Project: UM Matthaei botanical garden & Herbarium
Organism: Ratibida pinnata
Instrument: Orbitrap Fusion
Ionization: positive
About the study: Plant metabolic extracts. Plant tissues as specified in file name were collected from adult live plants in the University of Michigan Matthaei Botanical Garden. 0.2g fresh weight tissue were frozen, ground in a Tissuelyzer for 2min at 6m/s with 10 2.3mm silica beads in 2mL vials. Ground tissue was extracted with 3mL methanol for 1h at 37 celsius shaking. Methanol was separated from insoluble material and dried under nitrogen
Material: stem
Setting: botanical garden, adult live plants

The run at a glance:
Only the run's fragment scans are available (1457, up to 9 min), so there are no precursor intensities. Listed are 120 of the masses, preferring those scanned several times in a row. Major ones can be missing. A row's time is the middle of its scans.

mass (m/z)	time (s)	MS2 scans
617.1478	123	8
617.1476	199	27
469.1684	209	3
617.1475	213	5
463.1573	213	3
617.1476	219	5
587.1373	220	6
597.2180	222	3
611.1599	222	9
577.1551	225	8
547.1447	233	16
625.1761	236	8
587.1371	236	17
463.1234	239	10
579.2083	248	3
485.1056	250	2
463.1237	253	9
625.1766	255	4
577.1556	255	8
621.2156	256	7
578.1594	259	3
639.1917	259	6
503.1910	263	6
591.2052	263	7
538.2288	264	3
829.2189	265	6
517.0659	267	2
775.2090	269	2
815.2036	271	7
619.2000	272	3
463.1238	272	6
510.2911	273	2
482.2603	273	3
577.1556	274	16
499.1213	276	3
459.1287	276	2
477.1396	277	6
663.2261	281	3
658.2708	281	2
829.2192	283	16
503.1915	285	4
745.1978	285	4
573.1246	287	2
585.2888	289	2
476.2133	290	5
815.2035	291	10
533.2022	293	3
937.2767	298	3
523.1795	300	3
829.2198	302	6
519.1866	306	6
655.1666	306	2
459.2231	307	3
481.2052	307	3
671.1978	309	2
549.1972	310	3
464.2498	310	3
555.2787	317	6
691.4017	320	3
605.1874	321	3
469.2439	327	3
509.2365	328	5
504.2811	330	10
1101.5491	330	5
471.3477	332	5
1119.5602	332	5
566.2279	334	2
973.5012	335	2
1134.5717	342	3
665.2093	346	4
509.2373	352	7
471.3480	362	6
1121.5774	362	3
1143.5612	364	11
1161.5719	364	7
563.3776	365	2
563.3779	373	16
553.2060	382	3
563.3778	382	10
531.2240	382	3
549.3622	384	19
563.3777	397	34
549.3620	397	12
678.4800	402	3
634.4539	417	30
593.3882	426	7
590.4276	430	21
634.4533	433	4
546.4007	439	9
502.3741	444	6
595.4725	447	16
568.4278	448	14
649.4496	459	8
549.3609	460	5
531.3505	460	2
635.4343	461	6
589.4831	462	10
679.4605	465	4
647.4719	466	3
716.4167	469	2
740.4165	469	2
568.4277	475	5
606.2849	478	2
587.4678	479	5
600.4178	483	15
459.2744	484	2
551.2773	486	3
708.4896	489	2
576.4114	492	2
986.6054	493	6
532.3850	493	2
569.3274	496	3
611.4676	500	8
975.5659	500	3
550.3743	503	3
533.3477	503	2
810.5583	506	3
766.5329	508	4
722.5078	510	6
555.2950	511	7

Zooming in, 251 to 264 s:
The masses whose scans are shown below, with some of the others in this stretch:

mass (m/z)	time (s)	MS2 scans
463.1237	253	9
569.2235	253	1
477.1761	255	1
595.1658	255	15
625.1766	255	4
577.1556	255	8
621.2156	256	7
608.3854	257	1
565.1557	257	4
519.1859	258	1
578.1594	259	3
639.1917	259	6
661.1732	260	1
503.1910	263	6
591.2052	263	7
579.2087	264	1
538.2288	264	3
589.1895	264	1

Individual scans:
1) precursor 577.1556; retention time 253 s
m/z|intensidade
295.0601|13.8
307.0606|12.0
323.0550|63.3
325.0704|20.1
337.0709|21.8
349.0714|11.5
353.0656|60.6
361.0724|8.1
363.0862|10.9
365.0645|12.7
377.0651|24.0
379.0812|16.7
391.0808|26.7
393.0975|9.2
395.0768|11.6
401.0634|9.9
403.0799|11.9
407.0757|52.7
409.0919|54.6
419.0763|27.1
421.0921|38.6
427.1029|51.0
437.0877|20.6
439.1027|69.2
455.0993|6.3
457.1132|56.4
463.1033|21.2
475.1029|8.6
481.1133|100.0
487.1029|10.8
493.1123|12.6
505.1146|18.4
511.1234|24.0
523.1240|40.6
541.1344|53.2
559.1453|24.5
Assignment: Ion formula C27H29O14+; adduct and structure open.
Assigned peaks: 295.0601 C17H11O5+ | 307.0606 C18H11O5+ | 323.0550 C18H11O6+ | 325.0704 C18H13O6+ | 337.0709 C19H13O6+ | 349.0714 C20H13O6+ | 353.0656 C19H13O7+ | 363.0862 C21H15O6+ | 379.0812 C21H15O7+ | 393.0975 C22H17O7+ | 395.0768 C21H15O8+ | 409.0919 C22H17O8+ | 427.1029 C22H19O9+ | 439.1027 C23H19O9+ | 455.0993 C23H19O10+ | 457.1132 C23H21O10+ | 463.1033 C25H19O9+ | 475.1029 C26H19O9+ | 481.1133 C25H21O10+ | 487.1029 C27H19O9+ | 493.1123 C26H21O10+ | 505.1146 C27H21O10+ | 511.1234 C26H23O11+ | 523.1240 C27H23O11+ loss of 3 H2O | 541.1344 C27H25O12+ loss of 2 H2O | 559.1453 C27H27O13+ loss of H2O
Possible structures for C27H30O15 [M+H-H2O]+ (probability): Vicenin 2, O=c1cc(-c2ccc(O)cc2)oc2c(C3OC(CO)C(O)C(O)C3O)c(O)c(C3OC(CO)C(O)C(O)C3O)c(O)c12 (20%) | O=c1c(-c2ccc(O)cc2)coc2c(C3OC(CO)C(O)C(O)C3O)c(O)c(C3OC(CO)C(O)C(O)C3O)c(O)c12 (6%) | none of these (74%)

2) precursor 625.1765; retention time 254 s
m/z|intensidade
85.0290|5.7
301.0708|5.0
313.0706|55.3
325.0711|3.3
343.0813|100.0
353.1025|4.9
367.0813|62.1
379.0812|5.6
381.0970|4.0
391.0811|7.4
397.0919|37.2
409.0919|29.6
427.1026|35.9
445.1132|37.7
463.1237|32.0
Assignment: Ion formula C28H33O16+; adduct and structure open. Class: Flavonoids.
Assigned peaks: 85.0290 C4H5O2+ | 301.0708 C16H13O6+ | 313.0706 C17H13O6+ | 343.0813 C18H15O7+ | 353.1025 C20H17O6+ | 367.0813 C20H15O7+ | 397.0919 C21H17O8+ | 427.1026 C22H19O9+ | 445.1132 C22H21O10+ | 463.1237 C22H23O11+

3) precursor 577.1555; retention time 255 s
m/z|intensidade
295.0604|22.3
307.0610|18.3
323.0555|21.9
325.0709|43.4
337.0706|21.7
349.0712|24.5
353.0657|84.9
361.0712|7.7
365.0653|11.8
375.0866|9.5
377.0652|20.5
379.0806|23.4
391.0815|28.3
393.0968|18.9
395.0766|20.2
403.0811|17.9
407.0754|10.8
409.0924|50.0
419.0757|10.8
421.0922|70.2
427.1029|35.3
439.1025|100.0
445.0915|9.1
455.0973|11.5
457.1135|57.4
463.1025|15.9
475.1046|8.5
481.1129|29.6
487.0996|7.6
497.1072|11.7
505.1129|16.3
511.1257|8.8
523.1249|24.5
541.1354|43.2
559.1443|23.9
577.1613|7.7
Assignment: Ion formula C27H29O14+; adduct and structure open.
Assigned peaks: 295.0604 C17H11O5+ | 307.0610 C18H11O5+ | 323.0555 C18H11O6+ | 325.0709 C18H13O6+ | 337.0706 C19H13O6+ | 349.0712 C20H13O6+ | 353.0657 C19H13O7+ | 365.0653 C20H13O7+ | 379.0806 C21H15O7+ | 393.0968 C22H17O7+ | 395.0766 C21H15O8+ | 409.0924 C22H17O8+ | 427.1029 C22H19O9+ | 439.1025 C23H19O9+ | 445.0915 C25H17O8+ | 455.0973 C23H19O10+ | 457.1135 C23H21O10+ | 463.1025 C25H19O9+ | 475.1046 C26H19O9+ | 481.1129 C25H21O10+ | 497.1072 C25H21O11+ | 505.1129 C27H21O10+ | 511.1257 C26H23O11+ | 523.1249 C27H23O11+ loss of 3 H2O | 541.1354 C27H25O12+ loss of 2 H2O | 559.1443 C27H27O13+ loss of H2O | 577.1613 C27H29O14+ precursor
Possible structures for C27H30O15 [M+H-H2O]+ (probability): Vicenin 2, O=c1cc(-c2ccc(O)cc2)oc2c(C3OC(CO)C(O)C(O)C3O)c(O)c(C3OC(CO)C(O)C(O)C3O)c(O)c12 (20%) | O=c1c(-c2ccc(O)cc2)coc2c(C3OC(CO)C(O)C(O)C3O)c(O)c(C3OC(CO)C(O)C(O)C3O)c(O)c12 (6%) | none of these (74%)

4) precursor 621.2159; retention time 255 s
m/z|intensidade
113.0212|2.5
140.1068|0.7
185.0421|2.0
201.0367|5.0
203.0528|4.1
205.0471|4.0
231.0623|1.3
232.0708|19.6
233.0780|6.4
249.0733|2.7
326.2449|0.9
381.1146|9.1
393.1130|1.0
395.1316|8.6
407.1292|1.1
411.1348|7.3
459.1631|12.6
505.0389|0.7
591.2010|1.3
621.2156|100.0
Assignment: C28H38NaO14+; most likely C28H38O14 as [M+Na]+. No structure assigned. Class: Lignan glycosides.
Assigned peaks: 113.0212 C3H6NaO3+ | 185.0421 C6H10NaO5+ | 201.0367 C6H10NaO6+ | 203.0528 C6H12NaO6+ | 205.0471 C9H10NaO4+ | 231.0623 C11H12NaO4+ | 232.0708 C11H13NaO4+• | 233.0780 C11H14NaO4+ | 249.0733 C11H14NaO5+ | 381.1146 C16H22NaO9+ | 395.1316 C17H24NaO9+ | 459.1631 C22H28NaO9+ | 621.2156 C28H38NaO14+ precursor
Possible structures for C28H38O14 [M+Na]+ (probability): COc1cc(C=CCO)cc(OC)c1OC(CO)C(O)c1cc(OC)c(OC2OC(CO)C(O)C(O)C2O)c(OC)c1 (44%) | COc1cc(C(O)C(COC2OC(CO)C(O)C(O)C2O)Oc2c(OC)cc(CC=CO)cc2OC)cc(OC)c1O (4%) | COc1cc(OC(CO)C(O)c2cc(OC)c(OC3OC(CO)C(O)C(O)C3O)c(OC)c2)c(OC)cc1C=CCO (4%) | none of these (48%)

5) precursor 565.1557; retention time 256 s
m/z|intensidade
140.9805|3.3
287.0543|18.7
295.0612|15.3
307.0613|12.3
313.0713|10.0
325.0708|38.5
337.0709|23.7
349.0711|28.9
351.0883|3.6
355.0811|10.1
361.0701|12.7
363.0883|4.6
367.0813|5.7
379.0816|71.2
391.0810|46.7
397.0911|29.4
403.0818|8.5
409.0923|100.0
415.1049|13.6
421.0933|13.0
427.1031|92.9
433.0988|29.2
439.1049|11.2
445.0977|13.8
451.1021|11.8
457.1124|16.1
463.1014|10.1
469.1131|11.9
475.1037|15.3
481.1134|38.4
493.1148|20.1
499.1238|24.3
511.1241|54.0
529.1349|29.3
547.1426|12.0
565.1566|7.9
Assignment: C26H28O14, seen as [M+H]+. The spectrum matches Isoschaftoside, O=c1cc(-c2ccc(O)cc2)oc2c(C3OC(CO)C(O)C(O)C3O)c(O)c(C3OCC(O)C(O)C3O)c(O)c12 (MSI level 2). Alternative with the same formula: Schaftoside (O=c1cc(-c2ccc(O)cc2)oc2c(C3OCC(O)C(O)C3O)c(O)c(C3OC(CO)C(O)C(O)C3O)c(O)c12). Belongs to Phenylpropanoids and polyketides > Flavonoids.
Assigned peaks: 295.0612 C17H11O5+ | 307.0613 C18H11O5+ | 325.0708 C18H13O6+ | 337.0709 C19H13O6+ | 355.0811 C19H15O7+ | 367.0813 C20H15O7+ | 397.0911 C21H17O8+ | 403.0818 C23H15O7+ | 421.0933 C23H17O8+ | 427.1031 C22H19O9+ | 433.0988 C17H21O13+ | 445.0977 C18H21O13+ | 451.1021 C24H19O9+ | 457.1124 C23H21O10+ | 463.1014 C25H19O9+ | 469.1131 C24H21O10+ | 475.1037 C26H19O9+ | 481.1134 C25H21O10+ | 493.1148 C26H21O10+ | 499.1238 C25H23O11+ | 511.1241 C26H23O11+ loss of 3 H2O | 529.1349 C26H25O12+ loss of 2 H2O | 565.1566 C26H29O14+ precursor

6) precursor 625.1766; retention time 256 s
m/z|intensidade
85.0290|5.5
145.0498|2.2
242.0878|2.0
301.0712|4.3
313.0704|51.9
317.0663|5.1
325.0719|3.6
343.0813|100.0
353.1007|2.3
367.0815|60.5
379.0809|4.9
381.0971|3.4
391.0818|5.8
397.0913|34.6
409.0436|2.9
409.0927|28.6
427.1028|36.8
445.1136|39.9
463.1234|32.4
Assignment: Ion formula C28H33O16+; adduct and structure open. Class: Flavonoids.
Assigned peaks: 85.0290 C4H5O2+ | 301.0712 C16H13O6+ | 313.0704 C17H13O6+ | 317.0663 C16H13O7+ | 343.0813 C18H15O7+ | 367.0815 C20H15O7+ | 397.0913 C21H17O8+ | 427.1028 C22H19O9+ | 445.1136 C22H21O10+ | 463.1234 C22H23O11+

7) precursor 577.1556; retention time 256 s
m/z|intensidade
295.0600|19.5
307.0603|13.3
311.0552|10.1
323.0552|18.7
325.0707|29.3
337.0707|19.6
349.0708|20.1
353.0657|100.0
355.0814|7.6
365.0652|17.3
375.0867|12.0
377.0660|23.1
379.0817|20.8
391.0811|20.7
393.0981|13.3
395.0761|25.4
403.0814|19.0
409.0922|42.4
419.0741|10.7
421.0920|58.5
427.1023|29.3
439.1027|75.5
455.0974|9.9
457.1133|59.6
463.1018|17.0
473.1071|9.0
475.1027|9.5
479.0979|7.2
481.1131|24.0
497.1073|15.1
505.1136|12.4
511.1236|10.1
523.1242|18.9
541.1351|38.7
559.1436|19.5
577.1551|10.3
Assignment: Ion formula C27H29O14+; adduct and structure open.
Assigned peaks: 295.0600 C17H11O5+ | 307.0603 C18H11O5+ | 311.0552 C17H11O6+ | 323.0552 C18H11O6+ | 325.0707 C18H13O6+ | 337.0707 C19H13O6+ | 349.0708 C20H13O6+ | 353.0657 C19H13O7+ | 355.0814 C19H15O7+ | 365.0652 C20H13O7+ | 379.0817 C21H15O7+ | 393.0981 C22H17O7+ | 395.0761 C21H15O8+ | 409.0922 C22H17O8+ | 427.1023 C22H19O9+ | 439.1027 C23H19O9+ | 455.0974 C23H19O10+ | 457.1133 C23H21O10+ | 463.1018 C25H19O9+ | 473.1071 C23H21O11+ | 475.1027 C26H19O9+ | 479.0979 C25H19O10+ | 481.1131 C25H21O10+ | 497.1073 C25H21O11+ | 505.1136 C27H21O10+ | 511.1236 C26H23O11+ | 523.1242 C27H23O11+ loss of 3 H2O | 541.1351 C27H25O12+ loss of 2 H2O | 559.1436 C27H27O13+ loss of H2O | 577.1551 C27H29O14+ precursor
Possible structures for C27H30O15 [M+H-H2O]+ (probability): Vicenin 2, O=c1cc(-c2ccc(O)cc2)oc2c(C3OC(CO)C(O)C(O)C3O)c(O)c(C3OC(CO)C(O)C(O)C3O)c(O)c12 (20%) | O=c1c(-c2ccc(O)cc2)coc2c(C3OC(CO)C(O)C(O)C3O)c(O)c(C3OC(CO)C(O)C(O)C3O)c(O)c12 (6%) | none of these (74%)

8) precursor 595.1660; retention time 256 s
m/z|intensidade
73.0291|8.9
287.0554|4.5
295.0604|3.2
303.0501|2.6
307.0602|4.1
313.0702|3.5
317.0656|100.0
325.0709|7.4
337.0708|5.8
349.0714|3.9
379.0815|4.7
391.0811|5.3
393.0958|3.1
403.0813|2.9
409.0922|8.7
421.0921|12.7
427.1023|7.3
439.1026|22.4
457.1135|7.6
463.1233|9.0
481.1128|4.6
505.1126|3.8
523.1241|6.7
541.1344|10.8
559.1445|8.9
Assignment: Ion formula C27H31O15+; adduct and structure open.
Assigned peaks: 73.0291 C3H5O2+ | 287.0554 C15H11O6+ | 307.0602 C18H11O5+ | 317.0656 C16H13O7+ | 325.0709 C18H13O6+ | 337.0708 C19H13O6+ | 427.1023 C22H19O9+ | 457.1135 C23H21O10+ | 463.1233 C22H23O11+ | 481.1128 C25H21O10+ | 523.1241 C27H23O11+ | 541.1344 C27H25O12+ loss of 3 H2O | 559.1445 C27H27O13+ loss of 2 H2O

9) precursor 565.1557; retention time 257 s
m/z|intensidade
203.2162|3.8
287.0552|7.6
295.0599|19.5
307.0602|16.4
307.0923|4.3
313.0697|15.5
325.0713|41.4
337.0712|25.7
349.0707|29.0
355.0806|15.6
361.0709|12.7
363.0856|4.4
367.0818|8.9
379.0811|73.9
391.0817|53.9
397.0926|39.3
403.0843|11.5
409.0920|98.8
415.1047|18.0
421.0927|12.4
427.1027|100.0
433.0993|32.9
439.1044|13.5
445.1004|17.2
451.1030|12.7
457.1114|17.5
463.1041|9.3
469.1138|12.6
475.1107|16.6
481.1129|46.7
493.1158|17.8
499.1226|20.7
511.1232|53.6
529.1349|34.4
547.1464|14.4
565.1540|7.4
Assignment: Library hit: Isoschaftoside; C26H28O14; [M+H]+; O=c1cc(-c2ccc(O)cc2)oc2c(C3OC(CO)C(O)C(O)C3O)c(O)c(C3OCC(O)C(O)C3O)c(O)c12. Ambiguous: Schaftoside (O=c1cc(-c2ccc(O)cc2)oc2c(C3OCC(O)C(O)C3O)c(O)c(C3OC(CO)C(O)C(O)C3O)c(O)c12) fits too.
Assigned peaks: 295.0599 C17H11O5+ | 307.0602 C18H11O5+ | 325.0713 C18H13O6+ | 337.0712 C19H13O6+ | 355.0806 C19H15O7+ | 367.0818 C20H15O7+ | 397.0926 C21H17O8+ | 421.0927 C23H17O8+ | 427.1027 C22H19O9+ | 439.1044 C23H19O9+ | 451.1030 C24H19O9+ | 463.1041 C25H19O9+ | 469.1138 C24H21O10+ | 481.1129 C25H21O10+ | 499.1226 C25H23O11+ | 511.1232 C26H23O11+ loss of 3 H2O | 529.1349 C26H25O12+ loss of 2 H2O | 565.1540 C26H29O14+ precursor

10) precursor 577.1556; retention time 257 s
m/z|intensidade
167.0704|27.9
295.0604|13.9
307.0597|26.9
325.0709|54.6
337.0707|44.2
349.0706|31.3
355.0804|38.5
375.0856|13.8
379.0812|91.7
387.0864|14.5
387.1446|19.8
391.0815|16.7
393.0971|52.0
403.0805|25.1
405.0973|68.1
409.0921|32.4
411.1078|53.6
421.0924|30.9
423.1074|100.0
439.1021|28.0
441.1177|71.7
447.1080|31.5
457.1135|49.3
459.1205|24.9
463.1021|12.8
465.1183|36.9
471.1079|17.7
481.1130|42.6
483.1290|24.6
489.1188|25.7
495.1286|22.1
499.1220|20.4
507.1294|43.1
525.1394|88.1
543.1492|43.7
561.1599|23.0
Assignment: C27H29O14+; most likely C27H28O14 as [M+H]+. No structure assigned.
Assigned peaks: 167.0704 C9H11O3+ | 295.0604 C17H11O5+ | 307.0597 C18H11O5+ | 325.0709 C18H13O6+ | 337.0707 C19H13O6+ | 349.0706 C20H13O6+ | 355.0804 C19H15O7+ | 379.0812 C21H15O7+ | 387.1446 C21H23O7+ | 393.0971 C22H17O7+ | 409.0921 C22H17O8+ | 411.1078 C22H19O8+ | 423.1074 C23H19O8+ | 439.1021 C23H19O9+ | 441.1177 C23H21O9+ | 447.1080 C25H19O8+ | 457.1135 C23H21O10+ | 463.1021 C25H19O9+ | 465.1183 C25H21O9+ | 481.1130 C25H21O10+ | 483.1290 C25H23O10+ loss of C2H6O4 | 495.1286 C26H23O10+

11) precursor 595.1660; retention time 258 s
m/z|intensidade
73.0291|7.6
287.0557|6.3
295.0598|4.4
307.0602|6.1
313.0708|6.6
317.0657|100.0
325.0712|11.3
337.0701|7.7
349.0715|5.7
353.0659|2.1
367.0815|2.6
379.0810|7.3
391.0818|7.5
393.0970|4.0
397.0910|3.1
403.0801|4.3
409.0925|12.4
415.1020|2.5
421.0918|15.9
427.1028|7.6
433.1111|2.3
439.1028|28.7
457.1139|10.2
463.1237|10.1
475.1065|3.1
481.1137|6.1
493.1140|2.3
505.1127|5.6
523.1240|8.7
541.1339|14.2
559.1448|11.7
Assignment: Ion formula C27H31O15+; adduct and structure open.
Assigned peaks: 73.0291 C3H5O2+ | 287.0557 C15H11O6+ | 295.0598 C17H11O5+ | 307.0602 C18H11O5+ | 313.0708 C17H13O6+ | 317.0657 C16H13O7+ | 325.0712 C18H13O6+ | 337.0701 C19H13O6+ | 427.1028 C22H19O9+ | 457.1139 C23H21O10+ | 463.1237 C22H23O11+ | 481.1137 C25H21O10+ | 505.1127 C27H21O10+ | 523.1240 C27H23O11+ | 541.1339 C27H25O12+ loss of 3 H2O | 559.1448 C27H27O13+ loss of 2 H2O

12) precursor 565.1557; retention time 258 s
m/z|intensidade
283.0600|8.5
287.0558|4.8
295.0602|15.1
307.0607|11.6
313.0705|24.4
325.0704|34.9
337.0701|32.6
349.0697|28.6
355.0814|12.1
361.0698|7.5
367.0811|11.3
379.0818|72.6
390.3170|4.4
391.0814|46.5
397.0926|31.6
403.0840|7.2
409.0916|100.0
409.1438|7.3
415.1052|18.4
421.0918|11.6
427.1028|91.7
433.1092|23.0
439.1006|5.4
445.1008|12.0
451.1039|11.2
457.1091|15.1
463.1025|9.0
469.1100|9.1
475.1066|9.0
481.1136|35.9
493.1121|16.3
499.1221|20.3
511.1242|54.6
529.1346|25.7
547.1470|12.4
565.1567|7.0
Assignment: [M+H]+, C26H28O14, c12c(O)c(C3OCC(O)C(O)C3O)c(O)c(C3OC(CO)C(O)C(O)C3O)c1oc(-c1ccc(O)cc1)cc2=O, Isoschaftoside [level 2] The isomer Schaftoside (O=c1cc(-c2ccc(O)cc2)oc2c(C3OCC(O)C(O)C3O)c(O)c(C3OC(CO)C(O)C(O)C3O)c(O)c12) fits about as well.
Assigned peaks: 295.0602 C17H11O5+ | 307.0607 C18H11O5+ | 325.0704 C18H13O6+ | 337.0701 C19H13O6+ | 355.0814 C19H15O7+ | 367.0811 C20H15O7+ | 397.0926 C21H17O8+ | 421.0918 C23H17O8+ | 427.1028 C22H19O9+ | 451.1039 C24H19O9+ | 463.1025 C25H19O9+ | 481.1136 C25H21O10+ | 493.1121 C26H21O10+ | 511.1242 C26H23O11+ loss of 3 H2O | 529.1346 C26H25O12+ loss of 2 H2O | 565.1567 C26H29O14+ precursor

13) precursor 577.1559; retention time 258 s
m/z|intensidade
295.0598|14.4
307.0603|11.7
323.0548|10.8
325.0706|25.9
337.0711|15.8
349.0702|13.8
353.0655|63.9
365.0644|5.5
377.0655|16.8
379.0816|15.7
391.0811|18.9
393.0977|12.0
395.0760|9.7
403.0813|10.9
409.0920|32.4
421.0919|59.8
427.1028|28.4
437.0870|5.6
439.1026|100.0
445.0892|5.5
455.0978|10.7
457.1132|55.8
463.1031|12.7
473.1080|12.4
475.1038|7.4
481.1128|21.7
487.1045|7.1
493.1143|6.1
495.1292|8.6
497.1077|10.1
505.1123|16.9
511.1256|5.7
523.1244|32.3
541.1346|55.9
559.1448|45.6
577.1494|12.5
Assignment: Ion formula C27H29O14+; adduct and structure open.
Assigned peaks: 295.0598 C17H11O5+ | 307.0603 C18H11O5+ | 323.0548 C18H11O6+ | 325.0706 C18H13O6+ | 337.0711 C19H13O6+ | 349.0702 C20H13O6+ | 353.0655 C19H13O7+ | 379.0816 C21H15O7+ | 393.0977 C22H17O7+ | 395.0760 C21H15O8+ | 409.0920 C22H17O8+ | 427.1028 C22H19O9+ | 439.1026 C23H19O9+ | 455.0978 C23H19O10+ | 457.1132 C23H21O10+ | 463.1031 C25H19O9+ | 473.1080 C23H21O11+ | 475.1038 C26H19O9+ | 481.1128 C25H21O10+ | 487.1045 C27H19O9+ | 493.1143 C26H21O10+ | 495.1292 C26H23O10+ | 497.1077 C25H21O11+ | 505.1123 C27H21O10+ | 511.1256 C26H23O11+ | 523.1244 C27H23O11+ loss of 3 H2O | 541.1346 C27H25O12+ loss of 2 H2O | 559.1448 C27H27O13+ loss of H2O | 577.1494 C27H29O14+ precursor
Possible structures for C27H30O15 [M+H-H2O]+ (probability): Vicenin 2, O=c1cc(-c2ccc(O)cc2)oc2c(C3OC(CO)C(O)C(O)C3O)c(O)c(C3OC(CO)C(O)C(O)C3O)c(O)c12 (20%) | O=c1c(-c2ccc(O)cc2)coc2c(C3OC(CO)C(O)C(O)C3O)c(O)c(C3OC(CO)C(O)C(O)C3O)c(O)c12 (6%) | none of these (74%)

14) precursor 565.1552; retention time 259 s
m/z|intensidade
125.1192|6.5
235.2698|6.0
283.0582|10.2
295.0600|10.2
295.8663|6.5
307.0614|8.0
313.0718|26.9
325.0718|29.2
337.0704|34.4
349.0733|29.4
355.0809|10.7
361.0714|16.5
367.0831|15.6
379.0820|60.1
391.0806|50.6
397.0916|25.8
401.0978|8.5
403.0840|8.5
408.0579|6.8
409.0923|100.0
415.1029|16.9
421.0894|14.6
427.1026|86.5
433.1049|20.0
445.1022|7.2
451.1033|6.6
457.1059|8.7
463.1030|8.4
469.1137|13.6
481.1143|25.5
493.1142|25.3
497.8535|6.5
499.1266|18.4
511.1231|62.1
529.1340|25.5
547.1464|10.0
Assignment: Putatively Isoschaftoside (C26H28O14, [M+H]+): O=c1cc(-c2ccc(O)cc2)oc2c(C3OC(CO)C(O)C(O)C3O)c(O)c(C3OCC(O)C(O)C3O)c(O)c12 The isomer Schaftoside (O=c1cc(-c2ccc(O)cc2)oc2c(C3OCC(O)C(O)C3O)c(O)c(C3OC(CO)C(O)C(O)C3O)c(O)c12) fits about as well. Compound class: Phenylpropanoids and polyketides > Flavonoids.
Assigned peaks: 295.0600 C17H11O5+ | 307.0614 C18H11O5+ | 325.0718 C18H13O6+ | 337.0704 C19H13O6+ | 355.0809 C19H15O7+ | 367.0831 C20H15O7+ | 397.0916 C21H17O8+ | 415.1029 C21H19O9+ | 427.1026 C22H19O9+ | 451.1033 C24H19O9+ | 463.1030 C25H19O9+ | 469.1137 C24H21O10+ | 481.1143 C25H21O10+ | 493.1142 C26H21O10+ | 511.1231 C26H23O11+ loss of 3 H2O | 529.1340 C26H25O12+ loss of 2 H2O

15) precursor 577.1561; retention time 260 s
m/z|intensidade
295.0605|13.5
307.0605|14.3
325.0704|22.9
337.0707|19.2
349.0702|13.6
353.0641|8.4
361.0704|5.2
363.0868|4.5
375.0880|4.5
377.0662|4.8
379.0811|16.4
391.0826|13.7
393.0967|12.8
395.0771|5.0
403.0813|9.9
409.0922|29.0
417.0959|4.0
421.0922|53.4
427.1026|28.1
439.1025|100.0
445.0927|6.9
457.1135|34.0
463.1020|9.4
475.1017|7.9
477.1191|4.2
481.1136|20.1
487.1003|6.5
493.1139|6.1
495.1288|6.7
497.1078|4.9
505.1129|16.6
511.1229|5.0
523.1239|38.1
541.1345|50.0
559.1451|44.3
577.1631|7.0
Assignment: Ion formula C27H29O14+; adduct and structure open.
Assigned peaks: 295.0605 C17H11O5+ | 307.0605 C18H11O5+ | 325.0704 C18H13O6+ | 337.0707 C19H13O6+ | 349.0702 C20H13O6+ | 363.0868 C21H15O6+ | 379.0811 C21H15O7+ | 393.0967 C22H17O7+ | 395.0771 C21H15O8+ | 409.0922 C22H17O8+ | 417.0959 C24H17O7+ | 427.1026 C22H19O9+ | 439.1025 C23H19O9+ | 445.0927 C25H17O8+ | 457.1135 C23H21O10+ | 463.1020 C25H19O9+ | 475.1017 C26H19O9+ | 477.1191 C26H21O9+ | 481.1136 C25H21O10+ | 493.1139 C26H21O10+ | 495.1288 C26H23O10+ | 497.1078 C25H21O11+ | 505.1129 C27H21O10+ | 511.1229 C26H23O11+ | 523.1239 C27H23O11+ loss of 3 H2O | 541.1345 C27H25O12+ loss of 2 H2O | 559.1451 C27H27O13+ loss of H2O

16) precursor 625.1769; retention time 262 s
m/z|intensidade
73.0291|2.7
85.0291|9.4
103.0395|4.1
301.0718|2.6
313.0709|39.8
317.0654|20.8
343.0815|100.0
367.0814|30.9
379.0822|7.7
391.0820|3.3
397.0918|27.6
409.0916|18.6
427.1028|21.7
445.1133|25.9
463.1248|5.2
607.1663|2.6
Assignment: Ion formula C28H33O16+; adduct and structure open. Class: Flavonoids.
Assigned peaks: 85.0291 C4H5O2+ | 103.0395 C4H7O3+ | 313.0709 C17H13O6+ | 317.0654 C16H13O7+ | 343.0815 C18H15O7+ | 367.0814 C20H15O7+ | 397.0918 C21H17O8+ | 427.1028 C22H19O9+ | 445.1133 C22H21O10+ | 463.1248 C22H23O11+

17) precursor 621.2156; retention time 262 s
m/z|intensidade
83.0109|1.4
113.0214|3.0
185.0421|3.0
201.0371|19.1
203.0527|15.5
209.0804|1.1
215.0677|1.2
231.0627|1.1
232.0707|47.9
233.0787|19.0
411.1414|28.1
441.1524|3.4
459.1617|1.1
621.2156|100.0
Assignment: C28H38NaO14+; most likely C28H38O14 as [M+Na]+. No structure assigned.
Assigned peaks: 113.0214 C3H6NaO3+ | 185.0421 C6H10NaO5+ | 201.0371 C6H10NaO6+ | 203.0527 C6H12NaO6+ | 232.0707 C11H13NaO4+• | 233.0787 C11H14NaO4+ | 411.1414 C21H24NaO7+ | 441.1524 C22H26NaO8+ | 621.2156 C28H38NaO14+ precursor
Possible structures for C28H38O14 [M+Na]+ (probability): COc1cc(C(OC2OC(CO)C(O)C(O)C2O)C(CO)Oc2c(OC)cc(C=CCO)cc2OC)cc(OC)c1O (49%) | COc1cc(C(O)C(COC2OC(CO)C(O)C(O)C2O)Oc2c(OC)cc(CC=CO)cc2OC)cc(OC)c1O (10%) | COc1cc(C(O)C(COC2C(O)OC(CO)C(O)C2O)Oc2c(OC)cc(C=CCO)cc2OC)cc(OC)c1O (4%) | none of these (37%)

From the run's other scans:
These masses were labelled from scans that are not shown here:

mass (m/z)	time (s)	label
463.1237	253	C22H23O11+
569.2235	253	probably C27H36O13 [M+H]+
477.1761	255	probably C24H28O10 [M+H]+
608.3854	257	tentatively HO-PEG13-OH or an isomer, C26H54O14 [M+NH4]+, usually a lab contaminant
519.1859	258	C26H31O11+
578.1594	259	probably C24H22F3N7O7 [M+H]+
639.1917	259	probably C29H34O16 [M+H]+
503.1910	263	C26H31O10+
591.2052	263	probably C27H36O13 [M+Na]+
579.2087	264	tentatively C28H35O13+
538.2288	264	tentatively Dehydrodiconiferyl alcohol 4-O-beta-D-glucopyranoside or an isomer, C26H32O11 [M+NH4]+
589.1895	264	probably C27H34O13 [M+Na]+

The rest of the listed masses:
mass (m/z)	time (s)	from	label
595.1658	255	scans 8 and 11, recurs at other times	C27H31O15+ (perhaps background, or a peak's tail)
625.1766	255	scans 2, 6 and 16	C28H33O16+
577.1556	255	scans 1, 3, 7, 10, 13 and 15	probably C27H28O14 [M+H]+
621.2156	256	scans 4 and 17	probably C28H38O14 [M+Na]+
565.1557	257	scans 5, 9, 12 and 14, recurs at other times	putatively Isoschaftoside or an isomer, C26H28O14 [M+H]+ (perhaps background, or a peak's tail)
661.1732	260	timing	probably [M+Na]+ of the molecule that gives 639.1917 (C29H34O16)

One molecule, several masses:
- At 259 s, 2 masses probably come from one molecule, C29H34O16: 639.1917 [M+H]+ and 661.1732 [M+Na]+.